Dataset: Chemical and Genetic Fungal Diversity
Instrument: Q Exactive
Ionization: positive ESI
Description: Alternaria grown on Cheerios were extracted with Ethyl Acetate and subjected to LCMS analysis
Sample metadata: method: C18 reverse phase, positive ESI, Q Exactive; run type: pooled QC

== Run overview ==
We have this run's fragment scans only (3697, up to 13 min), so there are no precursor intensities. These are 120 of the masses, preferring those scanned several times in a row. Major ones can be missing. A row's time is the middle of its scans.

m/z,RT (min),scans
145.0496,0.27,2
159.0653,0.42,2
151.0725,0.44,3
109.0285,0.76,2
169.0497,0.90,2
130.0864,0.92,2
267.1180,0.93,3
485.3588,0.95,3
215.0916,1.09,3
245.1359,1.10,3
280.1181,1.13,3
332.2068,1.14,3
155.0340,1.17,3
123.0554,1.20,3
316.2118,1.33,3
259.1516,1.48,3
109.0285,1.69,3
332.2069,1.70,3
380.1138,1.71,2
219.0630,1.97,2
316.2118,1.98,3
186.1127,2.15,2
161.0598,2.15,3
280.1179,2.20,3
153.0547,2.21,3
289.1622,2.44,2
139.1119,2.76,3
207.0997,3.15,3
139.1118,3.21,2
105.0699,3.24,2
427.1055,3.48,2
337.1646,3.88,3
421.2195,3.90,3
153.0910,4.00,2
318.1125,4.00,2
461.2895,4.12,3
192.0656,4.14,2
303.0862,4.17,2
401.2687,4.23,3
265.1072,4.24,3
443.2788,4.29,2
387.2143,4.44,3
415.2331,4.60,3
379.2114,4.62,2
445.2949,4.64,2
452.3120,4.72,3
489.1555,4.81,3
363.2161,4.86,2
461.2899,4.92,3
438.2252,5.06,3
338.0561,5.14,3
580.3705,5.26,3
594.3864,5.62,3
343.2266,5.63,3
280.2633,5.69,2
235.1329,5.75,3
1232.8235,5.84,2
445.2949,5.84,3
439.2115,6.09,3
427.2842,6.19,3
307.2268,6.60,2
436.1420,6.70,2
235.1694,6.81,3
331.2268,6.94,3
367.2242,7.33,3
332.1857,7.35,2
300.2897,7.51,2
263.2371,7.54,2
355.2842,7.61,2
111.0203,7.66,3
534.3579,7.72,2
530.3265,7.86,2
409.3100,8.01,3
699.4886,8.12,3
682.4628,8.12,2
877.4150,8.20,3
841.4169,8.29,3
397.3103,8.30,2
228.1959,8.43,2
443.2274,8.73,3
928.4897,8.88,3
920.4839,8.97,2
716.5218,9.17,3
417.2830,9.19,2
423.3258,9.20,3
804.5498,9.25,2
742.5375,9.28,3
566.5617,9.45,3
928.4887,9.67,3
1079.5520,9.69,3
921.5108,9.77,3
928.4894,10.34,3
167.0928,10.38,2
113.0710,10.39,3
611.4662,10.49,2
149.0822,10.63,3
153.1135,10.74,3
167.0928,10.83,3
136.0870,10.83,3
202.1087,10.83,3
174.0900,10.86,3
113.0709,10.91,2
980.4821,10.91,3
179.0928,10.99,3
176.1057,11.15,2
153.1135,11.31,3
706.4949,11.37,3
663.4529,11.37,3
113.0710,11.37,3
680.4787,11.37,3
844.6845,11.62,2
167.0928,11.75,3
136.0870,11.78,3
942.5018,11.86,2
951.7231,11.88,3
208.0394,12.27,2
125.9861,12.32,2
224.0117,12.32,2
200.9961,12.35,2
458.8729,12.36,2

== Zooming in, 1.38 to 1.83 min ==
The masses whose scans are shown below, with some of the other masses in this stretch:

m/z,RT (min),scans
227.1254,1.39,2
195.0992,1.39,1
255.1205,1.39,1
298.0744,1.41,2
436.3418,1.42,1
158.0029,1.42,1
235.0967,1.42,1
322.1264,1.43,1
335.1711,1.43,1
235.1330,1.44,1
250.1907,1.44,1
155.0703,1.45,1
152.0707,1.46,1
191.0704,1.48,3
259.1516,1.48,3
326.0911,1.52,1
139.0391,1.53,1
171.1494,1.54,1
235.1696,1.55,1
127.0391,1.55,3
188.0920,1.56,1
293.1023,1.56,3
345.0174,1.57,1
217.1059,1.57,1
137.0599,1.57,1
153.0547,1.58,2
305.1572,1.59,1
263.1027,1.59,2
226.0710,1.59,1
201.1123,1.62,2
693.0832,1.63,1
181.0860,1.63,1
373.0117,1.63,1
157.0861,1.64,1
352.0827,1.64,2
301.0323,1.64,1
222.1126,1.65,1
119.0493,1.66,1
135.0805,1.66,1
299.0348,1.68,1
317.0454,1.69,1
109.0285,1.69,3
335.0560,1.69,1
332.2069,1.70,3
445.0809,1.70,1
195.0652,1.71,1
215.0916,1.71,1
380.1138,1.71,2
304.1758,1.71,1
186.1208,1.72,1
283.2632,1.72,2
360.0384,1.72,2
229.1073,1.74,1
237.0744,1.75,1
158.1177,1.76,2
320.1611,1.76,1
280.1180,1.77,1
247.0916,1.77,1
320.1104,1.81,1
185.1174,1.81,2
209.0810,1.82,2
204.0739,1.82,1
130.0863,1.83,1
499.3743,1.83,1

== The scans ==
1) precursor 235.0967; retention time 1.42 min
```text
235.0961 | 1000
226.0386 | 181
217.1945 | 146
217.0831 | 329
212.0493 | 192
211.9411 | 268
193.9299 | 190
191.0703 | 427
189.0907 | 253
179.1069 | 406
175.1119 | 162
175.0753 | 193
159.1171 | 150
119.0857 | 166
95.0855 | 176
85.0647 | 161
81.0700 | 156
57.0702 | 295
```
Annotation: Composition C13H15O4+; not identified further.
Peaks: 57.0702: C4H9+; 81.0700: C6H9+; 85.0647: C5H9O+; 95.0855: C7H11+; 119.0857: C9H11+; 175.0753: C11H11O2+ (C2H4O2 lost); 179.1069: C11H15O2+ (C2O2 lost); 189.0907: C12H13O2+ (CH2O2 lost); 191.0703: C11H11O3+ (C2H4O lost); 235.0961: C13H15O4+ precursor

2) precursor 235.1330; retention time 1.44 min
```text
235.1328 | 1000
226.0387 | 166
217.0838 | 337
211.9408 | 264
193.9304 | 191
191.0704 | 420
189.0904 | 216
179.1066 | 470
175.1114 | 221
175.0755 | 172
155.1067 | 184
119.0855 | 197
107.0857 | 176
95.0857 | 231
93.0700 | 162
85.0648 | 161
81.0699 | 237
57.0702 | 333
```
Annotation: Composition C14H19O3+; not identified further.
Peaks: 57.0702: C4H9+; 81.0699: C6H9+; 85.0648: C5H9O+; 93.0700: C7H9+; 95.0857: C7H11+; 107.0857: C8H11+; 119.0855: C9H11+; 155.1067: C9H15O2+ (C5H4O lost); 175.0755: C11H11O2+ (C3H8O lost); 175.1114: C12H15O+ (C2H4O2 lost); 179.1066: C11H15O2+ (C3H4O lost); 189.0904: C12H13O2+ (C2H6O lost); 191.0704: C11H11O3+ (C3H8 lost); 235.1328: C14H19O3+ precursor

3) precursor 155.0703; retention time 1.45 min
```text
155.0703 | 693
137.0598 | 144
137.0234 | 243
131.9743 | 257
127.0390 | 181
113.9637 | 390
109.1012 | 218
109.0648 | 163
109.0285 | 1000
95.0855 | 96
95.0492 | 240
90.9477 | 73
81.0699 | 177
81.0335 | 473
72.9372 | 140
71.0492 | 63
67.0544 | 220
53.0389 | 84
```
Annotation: Composition C8H11O3+; not identified further.
Peaks: 53.0389: C4H5+; 67.0544: C5H7+ (C3H4O3 lost); 71.0492: C4H7O+ (C4H4O2 lost); 81.0335: C5H5O+ (C3H6O2 lost); 81.0699: C6H9+ (C2H2O3 lost); 95.0492: C6H7O+ (C2H4O2 lost); 109.0285: C6H5O2+ (C2H6O lost); 109.0648: C7H9O+ (CH2O2 lost); 127.0390: C6H7O3+ (C2H4 lost); 137.0598: C8H9O2+ (H2O lost); 155.0703: C8H11O3+ precursor

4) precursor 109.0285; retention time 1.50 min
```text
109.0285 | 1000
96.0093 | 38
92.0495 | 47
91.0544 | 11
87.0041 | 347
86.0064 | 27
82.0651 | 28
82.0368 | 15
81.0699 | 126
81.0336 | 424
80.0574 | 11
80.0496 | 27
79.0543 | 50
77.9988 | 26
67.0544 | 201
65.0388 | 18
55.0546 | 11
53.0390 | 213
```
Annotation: Tentatively 5-Hydroxymethyl-2-furancarboxaldehyde, O=Cc1ccc(CO)o1 or a related isomer (C6H6O3, [M+H-H2O]+).

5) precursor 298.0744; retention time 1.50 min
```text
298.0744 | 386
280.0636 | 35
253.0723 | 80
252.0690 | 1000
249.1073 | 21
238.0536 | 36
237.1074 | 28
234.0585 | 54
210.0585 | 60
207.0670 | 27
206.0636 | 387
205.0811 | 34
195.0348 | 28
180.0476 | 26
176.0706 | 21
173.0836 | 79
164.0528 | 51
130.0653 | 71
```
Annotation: Likely formula C13H15NO5S ([M+H]+, ion C13H16NO5S+).
Peaks: 130.0653: C9H8N+; 164.0528: C9H10NS+; 206.0636: C11H12NOS+ (C2H4O4 lost); 210.0585: C10H12NO2S+ (C3H4O3 lost); 234.0585: C12H12NO2S+ (CH2O2 + H2O lost); 252.0690: C12H14NO3S+ (CH2O2 lost); 298.0744: C13H16NO5S+ precursor

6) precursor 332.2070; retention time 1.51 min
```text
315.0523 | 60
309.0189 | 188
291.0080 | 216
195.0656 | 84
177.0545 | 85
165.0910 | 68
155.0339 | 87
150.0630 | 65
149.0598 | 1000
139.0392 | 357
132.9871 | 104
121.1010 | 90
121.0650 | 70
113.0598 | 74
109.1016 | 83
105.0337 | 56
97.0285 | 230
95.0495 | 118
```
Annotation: Best ion formula, uncertain: C16H30NO6+.
Peaks: 95.0495: C6H7O+; 97.0285: C5H5O2+; 105.0337: C7H5O+; 109.1016: C8H13+; 113.0598: C6H9O2+; 121.0650: C8H9O+; 121.1010: C9H13+; 139.0392: C7H7O3+; 149.0598: C9H9O2+; 155.0339: C7H7O4+; 165.0910: C10H13O2+; 177.0545: C10H9O3+

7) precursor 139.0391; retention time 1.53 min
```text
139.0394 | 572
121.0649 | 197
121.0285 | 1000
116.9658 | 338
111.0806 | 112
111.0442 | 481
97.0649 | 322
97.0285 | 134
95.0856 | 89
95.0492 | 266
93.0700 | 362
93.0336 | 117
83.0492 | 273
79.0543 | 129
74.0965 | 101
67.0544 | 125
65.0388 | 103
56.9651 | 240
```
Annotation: Composition C7H7O3+; not identified further.
Peaks: 65.0388: C5H5+ (C2H2O3 lost); 67.0544: C5H7+ (C2O3 lost); 83.0492: C5H7O+ (C2O2 lost); 93.0336: C6H5O+ (CH2O2 lost); 95.0492: C6H7O+ (CO2 lost); 97.0285: C5H5O2+ (C2H2O lost); 111.0442: C6H7O2+ (CO lost); 121.0285: C7H5O2+ (H2O lost); 139.0394: C7H7O3+ precursor

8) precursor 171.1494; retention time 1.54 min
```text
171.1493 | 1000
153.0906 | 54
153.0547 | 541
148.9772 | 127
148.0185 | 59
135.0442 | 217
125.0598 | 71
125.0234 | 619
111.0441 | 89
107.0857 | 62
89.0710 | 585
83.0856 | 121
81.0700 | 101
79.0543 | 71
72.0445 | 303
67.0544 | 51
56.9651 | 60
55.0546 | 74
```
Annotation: Composition C9H19N2O+; not identified further. This scan alone may not settle the call.

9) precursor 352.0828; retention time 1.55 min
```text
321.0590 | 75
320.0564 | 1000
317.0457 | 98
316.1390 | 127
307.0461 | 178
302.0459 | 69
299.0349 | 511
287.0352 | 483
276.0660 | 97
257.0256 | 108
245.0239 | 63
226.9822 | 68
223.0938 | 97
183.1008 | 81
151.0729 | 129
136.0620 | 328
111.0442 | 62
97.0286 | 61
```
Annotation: Likely formula C13H16Cl2N2O4 ([M+NH4]+, ion C13H20Cl2N3O4+). This scan alone may not settle the call.
Possible structures for C13H16Cl2N2O4 [M+NH4]+ (probability): 0.31 CC(=O)Nc1ccc(C(O)C(CO)NC(=O)C(Cl)Cl)cc1; 0.69 not listed
Peaks: 97.0286: C5H5O2+; 111.0442: C6H7O2+; 183.1008: C10H15O3+; 245.0239: C10H11Cl2N2O+; 276.0660: C11H16Cl2N3O+ (C2H4O3 lost); 287.0352: C12H13Cl2N2O2+; 299.0349: C13H13Cl2N2O2+ (2 H2O + NH3 lost); 302.0459: C12H14Cl2N3O2+; 317.0457: C13H15Cl2N2O3+ (H2O + NH3 lost); 320.0564: C12H16Cl2N3O3+ (CH4O lost)

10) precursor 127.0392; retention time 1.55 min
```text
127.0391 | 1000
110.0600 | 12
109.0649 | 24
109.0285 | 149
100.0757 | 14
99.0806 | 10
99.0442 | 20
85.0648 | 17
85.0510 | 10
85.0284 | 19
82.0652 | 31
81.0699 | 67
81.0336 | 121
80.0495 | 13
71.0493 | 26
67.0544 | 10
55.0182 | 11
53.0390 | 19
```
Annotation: Composition C6H7O3+; not identified further.
Peaks: 53.0390: C4H5+ (C2H2O3 lost); 55.0182: C3H3O+ (C3H4O2 lost); 71.0493: C4H7O+ (C2O2 lost); 81.0336: C5H5O+ (CH2O2 lost); 85.0284: C4H5O2+ (C2H2O lost); 99.0442: C5H7O2+ (CO lost); 109.0285: C6H5O2+ (H2O lost); 127.0391: C6H7O3+ precursor

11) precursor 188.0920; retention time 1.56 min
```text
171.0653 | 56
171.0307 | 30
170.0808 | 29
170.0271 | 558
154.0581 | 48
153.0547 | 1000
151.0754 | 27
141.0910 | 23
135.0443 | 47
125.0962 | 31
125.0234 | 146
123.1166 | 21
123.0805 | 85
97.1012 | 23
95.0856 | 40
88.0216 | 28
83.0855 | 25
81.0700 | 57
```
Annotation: Likely formula C8H10O4 ([M+NH4]+, ion C8H14NO4+).
Peaks: 81.0700: C6H9+; 95.0856: C7H11+ (CH3NO4 lost); 125.0234: C6H5O3+; 135.0443: C8H7O2+ (2 H2O + NH3 lost); 153.0547: C8H9O3+ (H2O + NH3 lost); 171.0653: C8H11O4+ (NH3 lost)

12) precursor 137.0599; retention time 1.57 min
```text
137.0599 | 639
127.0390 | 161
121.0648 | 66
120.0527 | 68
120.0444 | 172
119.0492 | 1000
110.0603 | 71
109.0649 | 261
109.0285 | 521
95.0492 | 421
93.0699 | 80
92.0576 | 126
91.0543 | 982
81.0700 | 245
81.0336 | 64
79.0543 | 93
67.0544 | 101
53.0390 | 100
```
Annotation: Likely formula C8H8O2 ([M+H]+, ion C8H9O2+).
Peaks: 53.0390: C4H5+ (C4H4O2 lost); 67.0544: C5H7+ (C3H2O2 lost); 79.0543: C6H7+ (C2H2O2 lost); 81.0336: C5H5O+ (C3H4O lost); 81.0700: C6H9+ (C2O2 lost); 91.0543: C7H7+ (CH2O2 lost); 93.0699: C7H9+ (CO2 lost); 95.0492: C6H7O+ (C2H2O lost); 109.0285: C6H5O2+ (C2H4 lost); 109.0649: C7H9O+ (CO lost); 119.0492: C8H7O+ (H2O lost); 137.0599: C8H9O2+ precursor

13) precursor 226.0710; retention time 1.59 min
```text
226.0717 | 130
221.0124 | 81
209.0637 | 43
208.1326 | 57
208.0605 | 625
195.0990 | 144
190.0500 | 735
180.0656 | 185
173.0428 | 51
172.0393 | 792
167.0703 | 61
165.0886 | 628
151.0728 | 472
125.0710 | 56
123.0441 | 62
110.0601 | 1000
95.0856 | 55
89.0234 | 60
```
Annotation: Likely formula C10H11NO5 ([M+H]+, ion C10H12NO5+).
Possible structures for C10H11NO5 [M+H]+ (probability): 0.07 O=C(O)CC(O)C(=O)Nc1ccccc1O (in silico); 0.03 O=C(CC(O)C(=O)O)Nc1ccccc1O (in silico); 0.90 not listed
Peaks: 89.0234: C3H5O3+; 95.0856: C7H11+; 110.0601: C6H8NO+; 123.0441: C7H7O2+; 167.0703: C9H11O3+ (CHNO2 lost); 172.0393: C10H6NO2+ (3 H2O lost); 180.0656: C9H10NO3+ (CH2O2 lost); 190.0500: C10H8NO3+ (2 H2O lost); 208.0605: C10H10NO4+ (H2O lost); 226.0717: C10H12NO5+ precursor

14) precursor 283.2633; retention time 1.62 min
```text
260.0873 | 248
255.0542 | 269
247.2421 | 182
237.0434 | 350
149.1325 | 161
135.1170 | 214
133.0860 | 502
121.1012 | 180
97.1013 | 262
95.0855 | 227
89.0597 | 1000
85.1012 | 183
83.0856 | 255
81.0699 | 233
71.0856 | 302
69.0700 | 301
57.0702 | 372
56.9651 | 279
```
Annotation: Composition C18H35O2+; not identified further.
Peaks: 57.0702: C4H9+; 69.0700: C5H9+; 71.0856: C5H11+; 81.0699: C6H9+; 83.0856: C6H11+; 85.1012: C6H13+; 95.0855: C7H11+; 97.1013: C7H13+; 121.1012: C9H13+; 135.1170: C10H15+; 149.1325: C11H17+; 247.2421: C18H31+ (2 H2O lost)

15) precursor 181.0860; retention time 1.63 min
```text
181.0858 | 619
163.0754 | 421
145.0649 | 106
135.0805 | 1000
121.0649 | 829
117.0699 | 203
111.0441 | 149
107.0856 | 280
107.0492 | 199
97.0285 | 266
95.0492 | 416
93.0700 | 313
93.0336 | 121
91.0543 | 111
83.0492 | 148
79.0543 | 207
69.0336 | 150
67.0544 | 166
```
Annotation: Composition C10H13O3+; not identified further.
Peaks: 67.0544: C5H7+; 69.0336: C4H5O+; 79.0543: C6H7+; 83.0492: C5H7O+ (C5H6O2 lost); 91.0543: C7H7+ (C3H6O3 lost); 93.0336: C6H5O+ (C4H8O2 lost); 93.0700: C7H9+ (C3H4O3 lost); 95.0492: C6H7O+ (C4H6O2 lost); 97.0285: C5H5O2+ (C5H8O lost); 107.0492: C7H7O+ (C3H6O2 lost); 107.0856: C8H11+ (C2H2O3 lost); 111.0441: C6H7O2+ (C4H6O lost); 117.0699: C9H9+ (CH2O2 + H2O lost); 121.0649: C8H9O+ (C2H4O2 lost); 135.0805: C9H11O+ (CH2O2 lost); 145.0649: C10H9O+ (2 H2O lost); 163.0754: C10H11O2+ (H2O lost); 181.0858: C10H13O3+ precursor

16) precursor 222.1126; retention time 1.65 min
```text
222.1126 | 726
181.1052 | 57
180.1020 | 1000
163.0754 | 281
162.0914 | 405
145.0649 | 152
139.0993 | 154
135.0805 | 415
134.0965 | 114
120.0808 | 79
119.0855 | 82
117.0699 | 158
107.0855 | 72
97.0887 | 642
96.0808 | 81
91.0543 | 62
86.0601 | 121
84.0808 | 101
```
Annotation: Composition C12H16NO3+; not identified further.
Peaks: 84.0808: C5H10N+; 86.0601: C4H8NO+; 91.0543: C7H7+; 96.0808: C6H10N+; 107.0855: C8H11+; 117.0699: C9H9+; 119.0855: C9H11+; 120.0808: C8H10N+; 134.0965: C9H12N+ (C3H4O3 lost); 135.0805: C9H11O+ (C3H5NO2 lost); 145.0649: C10H9O+ (C2H7NO2 lost); 162.0914: C10H12NO+ (C2H4O2 lost); 163.0754: C10H11O2+ (C2H5NO lost); 180.1020: C10H14NO2+ (C2H2O lost); 222.1126: C12H16NO3+ precursor

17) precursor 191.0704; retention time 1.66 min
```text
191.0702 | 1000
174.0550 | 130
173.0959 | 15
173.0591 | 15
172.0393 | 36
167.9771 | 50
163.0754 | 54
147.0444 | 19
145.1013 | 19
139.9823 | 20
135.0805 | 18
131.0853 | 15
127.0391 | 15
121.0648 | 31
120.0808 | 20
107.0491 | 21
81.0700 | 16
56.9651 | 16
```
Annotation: Likely calcium adduct ion: CaC5H15N2O3+.

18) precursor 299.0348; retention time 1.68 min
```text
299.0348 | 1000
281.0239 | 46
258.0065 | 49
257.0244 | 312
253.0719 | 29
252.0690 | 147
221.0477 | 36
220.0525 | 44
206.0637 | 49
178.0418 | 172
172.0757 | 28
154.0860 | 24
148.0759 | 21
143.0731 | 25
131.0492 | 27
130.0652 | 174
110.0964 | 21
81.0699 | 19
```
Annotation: Composition C13H13Cl2N2O2+; not identified further.
Peaks: 81.0699: C6H9+; 110.0964: C7H12N+; 130.0652: C9H8N+; 131.0492: C9H7O+; 148.0759: C9H10NO+; 154.0860: C8H12NO2+; 172.0757: C11H10NO+; 178.0418: C10H9ClN+; 220.0525: C12H11ClNO+ (CH2ClNO lost); 221.0477: C11H10ClN2O+ (C2H3ClO lost); 257.0244: C11H11Cl2N2O+ (C2H2O lost); 281.0239: C13H11Cl2N2O+ (H2O lost); 299.0348: C13H13Cl2N2O2+ precursor

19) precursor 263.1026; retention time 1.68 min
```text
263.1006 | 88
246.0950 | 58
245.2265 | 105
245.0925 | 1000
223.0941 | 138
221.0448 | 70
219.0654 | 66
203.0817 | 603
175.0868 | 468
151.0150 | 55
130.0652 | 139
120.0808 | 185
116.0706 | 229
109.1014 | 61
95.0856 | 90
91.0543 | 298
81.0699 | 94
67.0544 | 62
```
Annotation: Likely formula C13H14N2O4 ([M+H]+, ion C13H15N2O4+). Class: Carboxylic acids and derivatives.
Possible structures for C13H14N2O4 [M+H]+ (probability): 0.46 O=C(O)CC1NC(=O)C(Cc2ccccc2)NC1=O; 0.54 not listed
Peaks: 67.0544: C5H7+; 81.0699: C6H9+; 91.0543: C7H7+; 95.0856: C7H11+; 116.0706: C5H10NO2+; 120.0808: C8H10N+; 130.0652: C9H8N+; 175.0868: C10H11N2O+ (C3H4O3 lost); 203.0817: C11H11N2O2+ (C2H4O2 lost); 219.0654: C12H11O4+ (CH4N2 lost); 245.0925: C13H13N2O3+ (H2O lost); 263.1006: C13H15N2O4+ precursor

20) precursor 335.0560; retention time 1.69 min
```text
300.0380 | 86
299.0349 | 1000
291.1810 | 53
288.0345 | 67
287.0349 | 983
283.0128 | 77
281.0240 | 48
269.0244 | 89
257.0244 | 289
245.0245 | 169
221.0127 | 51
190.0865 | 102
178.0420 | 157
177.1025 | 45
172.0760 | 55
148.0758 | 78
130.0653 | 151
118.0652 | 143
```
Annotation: Elutes with scan 9, and the two masses fit one molecule, C13H16Cl2N2O4, as [M+NH4]+ there and [M+H]+ here. That would make the ion C13H17Cl2N2O4+.
Possible structures for C13H16Cl2N2O4 [M+H]+ (probability): 0.44 CC(=O)Nc1ccc(C(O)C(CO)NC(=O)C(Cl)Cl)cc1; 0.56 not listed
Peaks: 118.0652: C8H8N+; 130.0653: C9H8N+; 148.0758: C9H10NO+; 172.0760: C11H10NO+; 177.1025: C10H13N2O+; 178.0420: C10H9ClN+; 190.0865: C11H12NO2+; 221.0127: C9H11Cl2O2+; 245.0245: C10H11Cl2N2O+ (C3H6O3 lost); 257.0244: C11H11Cl2N2O+ (C2H6O3 lost); 269.0244: C12H11Cl2N2O+; 281.0240: C13H11Cl2N2O+ (3 H2O lost); 287.0349: C12H13Cl2N2O2+ (CH4O2 lost); 299.0349: C13H13Cl2N2O2+ (2 H2O lost)

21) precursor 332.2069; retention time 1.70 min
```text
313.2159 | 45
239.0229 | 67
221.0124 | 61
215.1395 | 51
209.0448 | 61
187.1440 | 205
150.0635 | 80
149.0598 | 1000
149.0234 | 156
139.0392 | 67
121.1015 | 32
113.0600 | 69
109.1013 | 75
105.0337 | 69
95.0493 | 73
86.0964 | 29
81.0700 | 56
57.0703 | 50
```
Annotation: Likely formula C16H26O6 ([M+NH4]+, ion C16H30NO6+). This scan alone may not settle the call.
Peaks: 57.0703: C4H9+; 81.0700: C6H9+; 95.0493: C6H7O+; 105.0337: C7H5O+; 109.1013: C8H13+; 113.0600: C6H9O2+; 139.0392: C7H7O3+; 149.0234: C8H5O3+; 149.0598: C9H9O2+

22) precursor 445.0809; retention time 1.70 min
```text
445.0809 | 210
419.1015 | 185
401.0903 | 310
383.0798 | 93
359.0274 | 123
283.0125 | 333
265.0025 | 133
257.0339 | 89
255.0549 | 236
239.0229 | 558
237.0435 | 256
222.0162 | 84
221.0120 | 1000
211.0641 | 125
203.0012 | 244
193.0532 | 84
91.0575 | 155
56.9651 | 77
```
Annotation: Neutral losses: CO2 to 401.0903. Tentative formulas, best first: C19H17N4O7S+ 0.54. Under C19H17N4O7S+: peaks explained: 401.0903 C18H17N4O5S+, 383.0798 C18H15N4O4S+, 283.0125 C9H7N4O5S+, 265.0025 C9H5N4O4S+, 203.0012 C7H7O5S+. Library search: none.

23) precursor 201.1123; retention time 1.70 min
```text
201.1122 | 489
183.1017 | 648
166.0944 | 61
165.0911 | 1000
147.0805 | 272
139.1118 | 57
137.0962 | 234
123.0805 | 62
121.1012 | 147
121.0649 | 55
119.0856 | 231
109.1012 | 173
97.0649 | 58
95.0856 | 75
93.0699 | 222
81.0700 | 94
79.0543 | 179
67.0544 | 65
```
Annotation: Likely formula C10H16O4 ([M+H]+, ion C10H17O4+).
Peaks: 67.0544: C5H7+; 79.0543: C6H7+; 81.0700: C6H9+; 93.0699: C7H9+; 95.0856: C7H11+; 97.0649: C6H9O+; 109.1012: C8H13+ (C2H4O4 lost); 119.0856: C9H11+; 121.0649: C8H9O+; 121.1012: C9H13+ (CH4O4 lost); 123.0805: C8H11O+ (C2H6O3 lost); 137.0962: C9H13O+ (CH2O2 + H2O lost); 139.1118: C9H15O+ (CH2O3 lost); 147.0805: C10H11O+ (3 H2O lost); 165.0911: C10H13O2+ (2 H2O lost); 183.1017: C10H15O3+ (H2O lost); 201.1122: C10H17O4+ precursor

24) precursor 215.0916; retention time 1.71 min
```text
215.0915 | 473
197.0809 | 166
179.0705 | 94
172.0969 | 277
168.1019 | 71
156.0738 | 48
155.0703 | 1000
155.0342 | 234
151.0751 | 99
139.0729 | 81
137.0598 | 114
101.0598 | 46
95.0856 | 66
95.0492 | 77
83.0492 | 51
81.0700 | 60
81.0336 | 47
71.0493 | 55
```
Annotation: Likely formula C10H14O5 ([M+H]+, ion C10H15O5+).
Peaks: 71.0493: C4H7O+; 81.0336: C5H5O+; 81.0700: C6H9+; 83.0492: C5H7O+; 95.0492: C6H7O+; 95.0856: C7H11+; 101.0598: C5H9O2+; 137.0598: C8H9O2+ (C2H6O3 lost); 151.0751: C9H11O2+ (CH2O2 + H2O lost); 155.0342: C7H7O4+ (C3H8O lost); 155.0703: C8H11O3+ (C2H4O2 lost); 179.0705: C10H11O3+ (2 H2O lost); 197.0809: C10H13O4+ (H2O lost); 215.0915: C10H15O5+ precursor

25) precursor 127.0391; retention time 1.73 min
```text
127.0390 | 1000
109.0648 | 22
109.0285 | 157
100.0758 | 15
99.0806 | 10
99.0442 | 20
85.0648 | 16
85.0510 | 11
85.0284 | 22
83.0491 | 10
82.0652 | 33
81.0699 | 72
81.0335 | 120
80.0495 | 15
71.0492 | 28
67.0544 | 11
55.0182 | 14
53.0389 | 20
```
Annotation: Composition C6H7O3+; not identified further.
Peaks: 53.0389: C4H5+ (C2H2O3 lost); 55.0182: C3H3O+ (C3H4O2 lost); 71.0492: C4H7O+ (C2O2 lost); 81.0335: C5H5O+ (CH2O2 lost); 83.0491: C5H7O+ (CO2 lost); 85.0284: C4H5O2+ (C2H2O lost); 99.0442: C5H7O2+ (CO lost); 109.0285: C6H5O2+ (H2O lost); 127.0390: C6H7O3+ precursor

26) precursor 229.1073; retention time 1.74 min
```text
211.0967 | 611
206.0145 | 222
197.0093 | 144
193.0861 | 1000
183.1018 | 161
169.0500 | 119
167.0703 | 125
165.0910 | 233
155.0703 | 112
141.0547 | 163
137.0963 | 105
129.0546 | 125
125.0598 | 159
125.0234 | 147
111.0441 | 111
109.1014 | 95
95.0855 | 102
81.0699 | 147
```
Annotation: Likely formula C11H16O5 ([M+H]+, ion C11H17O5+). Class: Pyrans.
Peaks: 81.0699: C6H9+; 95.0855: C7H11+; 109.1014: C8H13+; 111.0441: C6H7O2+; 125.0234: C6H5O3+; 125.0598: C7H9O2+; 129.0546: C6H9O3+; 137.0963: C9H13O+ (C2H4O4 lost); 141.0547: C7H9O3+ (C4H8O2 lost); 155.0703: C8H11O3+ (C3H6O2 lost); 165.0910: C10H13O2+ (CH2O2 + H2O lost); 167.0703: C9H11O3+ (C2H6O2 lost); 169.0500: C8H9O4+ (C3H8O lost); 183.1018: C10H15O3+ (CH2O2 lost); 193.0861: C11H13O3+ (2 H2O lost); 211.0967: C11H15O4+ (H2O lost)

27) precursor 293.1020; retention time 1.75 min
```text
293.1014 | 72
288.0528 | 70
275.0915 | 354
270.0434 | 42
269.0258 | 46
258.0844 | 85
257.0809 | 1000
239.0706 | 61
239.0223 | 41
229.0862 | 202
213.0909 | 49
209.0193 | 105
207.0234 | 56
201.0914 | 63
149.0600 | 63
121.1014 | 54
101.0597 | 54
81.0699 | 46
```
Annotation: Formula C15H16O6, ion [M+H]+. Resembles Altenuene (COc1cc(O)c2c(c1)C1=CC(O)C(O)CC1(C)OC2=O) but not peak for peak; possibly an isomer.
Peaks: 201.0914: C13H13O2+ (C2H4O4 lost); 213.0909: C14H13O2+ (CH4O4 lost); 229.0862: C14H13O3+ (CH2O2 + H2O lost); 239.0706: C15H11O3+ (3 H2O lost); 257.0809: C15H13O4+ (2 H2O lost); 275.0915: C15H15O5+ (H2O lost); 293.1014: C15H17O6+ precursor

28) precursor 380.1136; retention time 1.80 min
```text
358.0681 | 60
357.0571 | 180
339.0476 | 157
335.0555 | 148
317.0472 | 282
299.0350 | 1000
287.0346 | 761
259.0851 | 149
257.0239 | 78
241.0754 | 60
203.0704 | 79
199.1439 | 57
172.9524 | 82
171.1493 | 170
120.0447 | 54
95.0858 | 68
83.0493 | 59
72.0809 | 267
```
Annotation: Neutral losses: C2H7N to 335.0555. By mass alone: 171.1493 C9H19N2O+, 95.0858 C7H11+, 83.0493 C5H7O+, 72.0809 C4H10N+. No confident formula. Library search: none.

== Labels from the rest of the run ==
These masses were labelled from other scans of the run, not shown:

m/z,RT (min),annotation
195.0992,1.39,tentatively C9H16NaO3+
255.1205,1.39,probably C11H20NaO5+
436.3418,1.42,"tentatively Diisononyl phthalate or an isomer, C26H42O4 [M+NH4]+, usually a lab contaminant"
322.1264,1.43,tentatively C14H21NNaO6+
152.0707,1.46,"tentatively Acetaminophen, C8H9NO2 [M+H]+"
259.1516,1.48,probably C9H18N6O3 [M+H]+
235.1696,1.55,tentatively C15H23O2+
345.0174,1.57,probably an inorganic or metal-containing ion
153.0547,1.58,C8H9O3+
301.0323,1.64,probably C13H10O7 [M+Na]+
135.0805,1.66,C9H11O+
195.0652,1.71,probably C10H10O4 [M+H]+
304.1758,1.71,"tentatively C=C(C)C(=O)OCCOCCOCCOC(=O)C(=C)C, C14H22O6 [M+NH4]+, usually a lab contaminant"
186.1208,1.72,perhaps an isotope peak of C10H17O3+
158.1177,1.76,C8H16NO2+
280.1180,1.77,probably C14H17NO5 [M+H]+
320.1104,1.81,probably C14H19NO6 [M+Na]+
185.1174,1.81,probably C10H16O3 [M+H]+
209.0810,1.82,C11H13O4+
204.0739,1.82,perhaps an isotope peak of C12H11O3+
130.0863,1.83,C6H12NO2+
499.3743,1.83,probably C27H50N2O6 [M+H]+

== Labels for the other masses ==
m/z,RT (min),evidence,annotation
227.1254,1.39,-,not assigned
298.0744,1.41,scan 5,probably C13H15NO5S [M+H]+
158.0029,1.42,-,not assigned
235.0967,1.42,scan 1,C13H15O4+
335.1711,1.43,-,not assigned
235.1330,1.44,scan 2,C14H19O3+
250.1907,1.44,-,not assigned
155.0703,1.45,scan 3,C8H11O3+
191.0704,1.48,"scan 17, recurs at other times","probably a calcium adduct ion (perhaps background, or a peak's tail)"
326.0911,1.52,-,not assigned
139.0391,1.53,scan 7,C7H7O3+
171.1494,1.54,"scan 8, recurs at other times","probably C9H19N2O+ (perhaps background, or a peak's tail)"
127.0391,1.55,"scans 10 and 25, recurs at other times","C6H7O3+ (perhaps background, or a peak's tail)"
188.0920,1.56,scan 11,probably C8H10O4 [M+NH4]+
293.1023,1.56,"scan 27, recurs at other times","tentatively Altenuene or an isomer, C15H16O6 [M+H]+ (perhaps background, or a peak's tail)"
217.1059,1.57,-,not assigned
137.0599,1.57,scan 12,probably C8H8O2 [M+H]+
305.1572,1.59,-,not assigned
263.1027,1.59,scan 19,probably C13H14N2O4 [M+H]+
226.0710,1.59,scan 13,probably C10H11NO5 [M+H]+
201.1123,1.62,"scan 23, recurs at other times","probably C10H16O4 [M+H]+ (perhaps background, or a peak's tail)"
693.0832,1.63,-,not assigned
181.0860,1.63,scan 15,C10H13O3+
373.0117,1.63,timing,probably [M+K]+ of the molecule that gives 335.0560 (C13H16Cl2N2O4)
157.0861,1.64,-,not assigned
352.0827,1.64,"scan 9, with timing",probably [M+NH4]+ of the molecule that gives 335.0560 (C13H16Cl2N2O4)
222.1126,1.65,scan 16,C12H16NO3+
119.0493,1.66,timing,probably [M+H-H2O]+ of the molecule that gives 137.0599 (C8H8O2)
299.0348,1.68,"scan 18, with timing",probably [M+H-2H2O]+ of the molecule that gives 335.0560 (C13H16Cl2N2O4)
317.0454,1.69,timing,probably [M+H-H2O]+ of the molecule that gives 335.0560 (C13H16Cl2N2O4)
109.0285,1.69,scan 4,"tentatively 5-Hydroxymethyl-2-furancarboxaldehyde or an isomer, C6H6O3 [M+H-H2O]+"
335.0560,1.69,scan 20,probably C13H16Cl2N2O4 [M+H]+
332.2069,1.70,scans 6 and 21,probably C16H26O6 [M+NH4]+
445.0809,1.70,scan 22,not assigned
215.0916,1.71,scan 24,probably C10H14O5 [M+H]+
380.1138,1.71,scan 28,not assigned
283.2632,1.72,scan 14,C18H35O2+
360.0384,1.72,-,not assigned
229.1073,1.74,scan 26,probably C11H16O5 [M+H]+
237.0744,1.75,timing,probably [M+Na]+ of the molecule that gives 215.0916 (C10H14O5)
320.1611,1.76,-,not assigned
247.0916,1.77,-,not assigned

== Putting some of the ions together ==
- At 1.57 min, 2 masses probably come from one molecule, C8H8O2: 137.0599 [M+H]+ and 119.0493 [M+H-H2O]+.
- At 1.69 min, 5 masses probably come from one molecule, C13H16Cl2N2O4: 335.0560 [M+H]+, 352.0827 [M+NH4]+, 373.0117 [M+K]+, 317.0454 [M+H-H2O]+ and 299.0348 [M+H-2H2O]+.
- At 1.71 min, 2 masses probably come from one molecule, C10H14O5: 215.0916 [M+H]+ and 237.0744 [M+Na]+.